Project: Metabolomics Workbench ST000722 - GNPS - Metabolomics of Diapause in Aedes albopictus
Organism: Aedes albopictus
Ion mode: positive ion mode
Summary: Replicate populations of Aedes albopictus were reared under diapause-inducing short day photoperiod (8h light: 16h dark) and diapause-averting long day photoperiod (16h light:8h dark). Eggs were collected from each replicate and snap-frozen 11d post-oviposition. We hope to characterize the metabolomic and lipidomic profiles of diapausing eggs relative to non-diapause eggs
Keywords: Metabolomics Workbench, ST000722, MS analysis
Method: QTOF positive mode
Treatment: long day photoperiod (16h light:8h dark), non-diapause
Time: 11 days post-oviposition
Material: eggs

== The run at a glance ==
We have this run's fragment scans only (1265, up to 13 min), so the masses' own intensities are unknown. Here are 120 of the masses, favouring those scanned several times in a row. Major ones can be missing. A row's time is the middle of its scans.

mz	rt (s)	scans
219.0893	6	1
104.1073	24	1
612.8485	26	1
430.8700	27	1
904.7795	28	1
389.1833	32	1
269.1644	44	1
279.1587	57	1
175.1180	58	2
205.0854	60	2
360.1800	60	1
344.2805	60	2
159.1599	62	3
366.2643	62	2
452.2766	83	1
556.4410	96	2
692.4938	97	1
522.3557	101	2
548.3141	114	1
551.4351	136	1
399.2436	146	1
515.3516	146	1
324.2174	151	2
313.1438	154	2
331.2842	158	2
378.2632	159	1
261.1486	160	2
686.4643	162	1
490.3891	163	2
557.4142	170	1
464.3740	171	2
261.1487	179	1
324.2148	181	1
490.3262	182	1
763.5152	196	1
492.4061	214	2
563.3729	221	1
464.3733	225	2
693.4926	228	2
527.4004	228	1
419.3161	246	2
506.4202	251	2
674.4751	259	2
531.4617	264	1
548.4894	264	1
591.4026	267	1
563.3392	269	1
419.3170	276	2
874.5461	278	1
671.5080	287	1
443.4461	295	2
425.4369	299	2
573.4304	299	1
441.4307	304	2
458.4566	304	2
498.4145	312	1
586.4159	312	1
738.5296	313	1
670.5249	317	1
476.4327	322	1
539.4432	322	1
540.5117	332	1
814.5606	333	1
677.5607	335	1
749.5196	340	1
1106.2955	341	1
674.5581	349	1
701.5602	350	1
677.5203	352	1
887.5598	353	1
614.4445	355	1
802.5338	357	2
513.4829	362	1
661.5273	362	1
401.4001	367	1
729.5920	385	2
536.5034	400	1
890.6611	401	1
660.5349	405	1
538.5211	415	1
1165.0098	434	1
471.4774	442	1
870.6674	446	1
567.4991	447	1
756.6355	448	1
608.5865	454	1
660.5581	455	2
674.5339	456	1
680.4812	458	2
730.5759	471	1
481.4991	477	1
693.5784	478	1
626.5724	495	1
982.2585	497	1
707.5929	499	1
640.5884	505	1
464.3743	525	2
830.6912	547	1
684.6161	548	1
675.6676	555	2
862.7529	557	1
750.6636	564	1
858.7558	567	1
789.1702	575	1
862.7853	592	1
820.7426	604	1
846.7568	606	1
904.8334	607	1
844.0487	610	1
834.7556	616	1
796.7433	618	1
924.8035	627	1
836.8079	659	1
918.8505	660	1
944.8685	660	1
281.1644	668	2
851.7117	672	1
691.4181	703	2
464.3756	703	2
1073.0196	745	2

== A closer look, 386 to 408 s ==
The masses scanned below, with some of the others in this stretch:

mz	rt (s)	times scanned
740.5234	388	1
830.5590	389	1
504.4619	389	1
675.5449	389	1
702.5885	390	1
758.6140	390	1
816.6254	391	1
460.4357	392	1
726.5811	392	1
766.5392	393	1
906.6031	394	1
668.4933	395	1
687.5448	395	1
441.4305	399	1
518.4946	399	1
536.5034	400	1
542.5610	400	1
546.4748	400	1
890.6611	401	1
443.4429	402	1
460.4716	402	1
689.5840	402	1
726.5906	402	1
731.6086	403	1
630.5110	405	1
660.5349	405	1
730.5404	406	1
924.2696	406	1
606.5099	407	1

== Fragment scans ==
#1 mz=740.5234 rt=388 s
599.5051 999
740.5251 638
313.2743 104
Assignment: The ion is C41H75NO8P+.
Peak assignments: 740.5251: precursor; 599.5051: C39H67O4+; 313.2743: C19H37O3+

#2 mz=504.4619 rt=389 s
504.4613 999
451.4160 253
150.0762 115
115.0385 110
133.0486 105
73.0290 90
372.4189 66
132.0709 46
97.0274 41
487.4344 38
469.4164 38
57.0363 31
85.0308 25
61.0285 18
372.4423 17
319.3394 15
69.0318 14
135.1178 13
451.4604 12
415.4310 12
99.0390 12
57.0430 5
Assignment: Mass differences fit NH3 to 487.4344, C5H8O4 to 372.4189. Candidate ion formulas, none certain: C29H62NO5+ 0.85. The first would be C29H58O5 as [M+NH4]+. Assuming C29H62NO5+: assigned ions: 487.4344 C29H59O5+, 451.4160 C29H55O3+, 150.0762 C5H12NO4+, 135.1178 C10H15+, 133.0486 C5H9O4+, 115.0385 C5H7O3+, 97.0274 C5H5O2+, 73.0290 C3H5O2+, 61.0285 C2H5O2+.

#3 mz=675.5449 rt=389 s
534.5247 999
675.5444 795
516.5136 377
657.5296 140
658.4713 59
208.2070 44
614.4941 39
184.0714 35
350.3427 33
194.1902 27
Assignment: [M+H]+ of PE-Cer 35:1;O2, C37H75N2O6P.
Peak assignments: 675.5444: precursor; 657.5296: C37H74N2O5P+ loss of H2O; 534.5247: C35H68NO2+; 516.5136: C35H66NO+; 208.2070: C14H26N+

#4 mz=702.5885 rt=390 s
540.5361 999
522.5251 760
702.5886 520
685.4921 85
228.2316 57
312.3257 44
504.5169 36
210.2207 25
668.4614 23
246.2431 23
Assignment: Likely the lipid HexCer 34:0;O2 (C40H79NO8, [M+H]+).
Peak assignments: 702.5886: precursor; 540.5361: C34H70NO3+; 522.5251: C34H68NO2+; 312.3257: C20H42NO+; 228.2316: C14H30NO+

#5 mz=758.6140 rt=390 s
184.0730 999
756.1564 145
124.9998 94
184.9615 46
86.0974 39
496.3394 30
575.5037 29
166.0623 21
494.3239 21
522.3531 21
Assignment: Likely formula C42H81N2O6P ([M+NH4]+, ion C42H85N3O6P+).
Peak assignments: 184.0730: C5H15NO4P+; 124.9998: C2H6O4P+

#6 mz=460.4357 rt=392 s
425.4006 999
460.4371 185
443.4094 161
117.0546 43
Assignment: Likely formula C27H54O4 ([M+NH4]+, ion C27H58NO4+). Class: Glycerolipids.
Peak assignments: 460.4371: precursor; 443.4094: C27H55O4+ loss of NH3; 425.4006: C27H53O3+ loss of H2O + NH3; 117.0546: C5H9O3+

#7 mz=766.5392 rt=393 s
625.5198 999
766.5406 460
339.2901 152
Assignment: phosphatidylethanolamine; PE 38:5; C43H76NO8P; [M+H]+.
Peak assignments: 766.5406: precursor; 625.5198: C41H69O4+; 339.2901: C21H39O3+

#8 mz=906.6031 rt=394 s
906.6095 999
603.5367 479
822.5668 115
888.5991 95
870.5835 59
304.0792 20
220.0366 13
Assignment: Likely formula C47H88NO13P ([M+H]+, ion C47H89NO13P+). Class: Glycerophospholipids.
Possible structures for C47H88NO13P [M+H]+ (probability): CCCCCCCCC=CCCCCCCCC(=O)OCC(COP(=O)(O)OCCNCC1(O)OCC(O)C(O)C1O)OC(=O)CCCCCCCC=CCCCCCCCC, p=0.46; none of these, p=0.54
Peak assignments: 906.6095: precursor; 888.5991: C47H87NO12P+ loss of H2O; 870.5835: C47H85NO11P+ loss of 2 H2O; 603.5367: C39H71O4+

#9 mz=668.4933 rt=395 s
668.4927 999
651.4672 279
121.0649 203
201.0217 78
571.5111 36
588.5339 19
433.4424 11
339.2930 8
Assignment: Mass differences fit NH3 to 651.4672. Candidate ion formulas, none certain: C38H70NO6S+ 0.10.

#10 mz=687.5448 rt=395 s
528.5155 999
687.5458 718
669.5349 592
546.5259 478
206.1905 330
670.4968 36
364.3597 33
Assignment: Likely the lipid PE-Cer 36:2;O2 (C38H75N2O6P, [M+H]+).
Peak assignments: 687.5458: precursor; 669.5349: C38H74N2O5P+ loss of H2O; 546.5259: C36H68NO2+; 528.5155: C36H66NO+; 206.1905: C14H24N+

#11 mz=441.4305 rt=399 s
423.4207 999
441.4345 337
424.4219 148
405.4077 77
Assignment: Likely formula C28H56O3 ([M+H]+, ion C28H57O3+). Class: Fatty Acyls.
Peak assignments: 441.4345: precursor; 423.4207: C28H55O2+ loss of H2O; 405.4077: C28H53O+ loss of 2 H2O

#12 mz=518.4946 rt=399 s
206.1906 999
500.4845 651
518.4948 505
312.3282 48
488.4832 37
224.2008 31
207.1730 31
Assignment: The ion is C34H64NO2+. Class: Fatty Acyls.
Peak assignments: 518.4948: precursor; 500.4845: C34H62NO+ loss of H2O; 312.3282: C20H42NO+; 206.1906: C14H24N+

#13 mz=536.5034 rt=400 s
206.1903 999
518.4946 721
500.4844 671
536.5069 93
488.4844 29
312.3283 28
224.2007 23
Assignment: Likely the lipid Cer 34:2;O2 (C34H65NO3, [M+H]+).
Peak assignments: 536.5069: precursor; 518.4946: C34H64NO2+ loss of H2O; 500.4844: C34H62NO+ loss of 2 H2O; 206.1903: C14H24N+

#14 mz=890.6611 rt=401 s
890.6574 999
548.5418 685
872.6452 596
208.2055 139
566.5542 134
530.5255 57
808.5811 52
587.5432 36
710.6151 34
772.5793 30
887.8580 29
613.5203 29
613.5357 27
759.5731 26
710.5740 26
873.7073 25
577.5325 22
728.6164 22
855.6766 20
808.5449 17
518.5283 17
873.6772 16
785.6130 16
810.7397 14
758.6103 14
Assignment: Likely formula C48H91NO13 ([M+H]+, ion C48H92NO13+). Class: Sphingolipids.
Peak assignments: 890.6574: precursor; 872.6452: C48H90NO12+ loss of H2O; 808.5811: C42H82NO13+ loss of C6H10; 772.5793: C39H82NO13+; 587.5432: C39H71O3+; 566.5542: C36H72NO3+; 548.5418: C36H70NO2+; 530.5255: C36H68NO+; 208.2055: C14H26N+

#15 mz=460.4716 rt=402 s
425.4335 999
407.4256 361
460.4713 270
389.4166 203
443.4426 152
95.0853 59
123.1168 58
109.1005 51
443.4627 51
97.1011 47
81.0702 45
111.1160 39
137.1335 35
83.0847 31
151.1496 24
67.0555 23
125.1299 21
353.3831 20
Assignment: Likely formula C28H58O3 ([M+NH4]+, ion C28H62NO3+). Class: Fatty Acyls.
Possible structures for C28H58O3 [M+NH4]+ (probability): OCCCCCCCCCCCCCCCCCCCCCCCCCCC(O)CO (in silico), p=0.09; octacosane-1,3,27-triol, CC(O)CCCCCCCCCCCCCCCCCCCCCCCC(O)CCO, p=0.09; none of these, p=0.82
Peak assignments: 460.4713: precursor; 443.4426: C28H59O3+ loss of NH3; 425.4335: C28H57O2+ loss of H2O + NH3; 407.4256: C28H55O+ loss of 2 H2O + NH3; 389.4166: C28H53+; 123.1168: C9H15+; 109.1005: C8H13+; 97.1011: C7H13+; 95.0853: C7H11+; 81.0702: C6H9+

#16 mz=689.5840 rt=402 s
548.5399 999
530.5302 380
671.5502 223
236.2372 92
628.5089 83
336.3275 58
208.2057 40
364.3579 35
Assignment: Candidate ion formulas, none certain: C42H77N2O5+ 0.11.

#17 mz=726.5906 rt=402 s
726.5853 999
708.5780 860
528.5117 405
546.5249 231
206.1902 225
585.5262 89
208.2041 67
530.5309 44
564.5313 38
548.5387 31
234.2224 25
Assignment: Formula C42H79NO8 ([M+H]+), rings plus double bonds: 4. No structure assigned.
Peak assignments: 726.5853: precursor; 708.5780: C42H78NO7+ loss of H2O; 585.5262: C39H69O3+; 564.5313: C36H70NO3+; 546.5249: C36H68NO2+; 530.5309: C36H68NO+; 528.5117: C36H66NO+; 208.2041: C14H26N+; 206.1902: C14H24N+

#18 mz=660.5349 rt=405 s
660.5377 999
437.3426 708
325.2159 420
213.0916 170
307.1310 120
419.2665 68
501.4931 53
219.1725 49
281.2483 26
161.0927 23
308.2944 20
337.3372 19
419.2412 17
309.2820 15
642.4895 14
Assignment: Best ion formula, uncertain: C44H70NO3+.
Possible structures for C44H66O3 [M+NH4]+ (probability): CC(C)(C)CC(C)(C)c1ccc(O)c(Cc2cc(C(C)(C)CC(C)(C)C)cc(Cc3cc(C(C)(C)CC(C)(C)C)ccc3O)c2O)c1, p=0.20; 2,6-bis[(2-hydroxy-5-octylphenyl)methyl]-4-octylphenol, CCCCCCCCc1ccc(O)c(Cc2cc(CCCCCCCC)cc(Cc3cc(CCCCCCCC)ccc3O)c2O)c1, p=0.03; CC(C)(C)CC(C)(C)c1ccc(OC(C)(Oc2ccc(C(C)(C)CC(C)(C)C)cc2)Oc2ccc(C(C)(C)CC(C)(C)C)cc2)cc1, p=0.03; none of these, p=0.74
Peak assignments: 660.5377: precursor; 437.3426: C30H45O2+; 325.2159: C22H29O2+; 307.1310: C20H19O3+; 219.1725: C15H23O+; 213.0916: C14H13O2+

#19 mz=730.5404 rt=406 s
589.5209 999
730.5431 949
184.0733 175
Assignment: The ion is C40H77NO8P+. Class: Glycerophospholipids.
Peak assignments: 730.5431: precursor; 589.5209: C38H69O4+; 184.0733: C5H15NO4P+

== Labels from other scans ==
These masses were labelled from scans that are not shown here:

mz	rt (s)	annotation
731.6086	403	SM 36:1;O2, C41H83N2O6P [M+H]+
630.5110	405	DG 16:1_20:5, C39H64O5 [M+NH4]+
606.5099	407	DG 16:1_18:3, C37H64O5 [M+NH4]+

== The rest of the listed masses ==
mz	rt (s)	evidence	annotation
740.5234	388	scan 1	C41H75NO8P+
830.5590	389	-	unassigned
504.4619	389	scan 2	unassigned
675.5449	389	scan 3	PE-Cer 35:1;O2, C37H75N2O6P [M+H]+
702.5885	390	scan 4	likely HexCer 34:0;O2, C40H79NO8 [M+H]+
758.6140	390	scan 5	probably C42H81N2O6P [M+NH4]+
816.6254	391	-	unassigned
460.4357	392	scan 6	probably C27H54O4 [M+NH4]+
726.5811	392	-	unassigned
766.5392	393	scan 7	PE 38:5, C43H76NO8P [M+H]+
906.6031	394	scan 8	probably C47H88NO13P [M+H]+
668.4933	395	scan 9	unassigned
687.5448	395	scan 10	likely PE-Cer 36:2;O2, C38H75N2O6P [M+H]+
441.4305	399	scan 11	probably C28H56O3 [M+H]+
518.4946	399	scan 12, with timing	probably [M+H-H2O]+ of the molecule that gives 536.5034 (likely Cer 34:2;O2)
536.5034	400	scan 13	likely Cer 34:2;O2, C34H65NO3 [M+H]+
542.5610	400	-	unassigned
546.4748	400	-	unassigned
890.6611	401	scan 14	probably C48H91NO13 [M+H]+
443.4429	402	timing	probably [M+H]+ of the molecule that gives 460.4716 (C28H58O3)
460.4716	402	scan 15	probably C28H58O3 [M+NH4]+
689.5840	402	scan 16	unassigned
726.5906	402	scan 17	probably C42H79NO8 [M+H]+
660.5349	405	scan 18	tentatively C44H70NO3+
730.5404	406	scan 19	C40H77NO8P+
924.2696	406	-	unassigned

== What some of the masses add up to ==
- At 400 s, 2 masses probably come from one molecule, likely Cer 34:2;O2 (C34H65NO3): 536.5034 [M+H]+ and 518.4946 [M+H-H2O]+.
- At 402 s, 2 masses probably come from one molecule, C28H58O3: 460.4716 [M+NH4]+ and 443.4429 [M+H]+.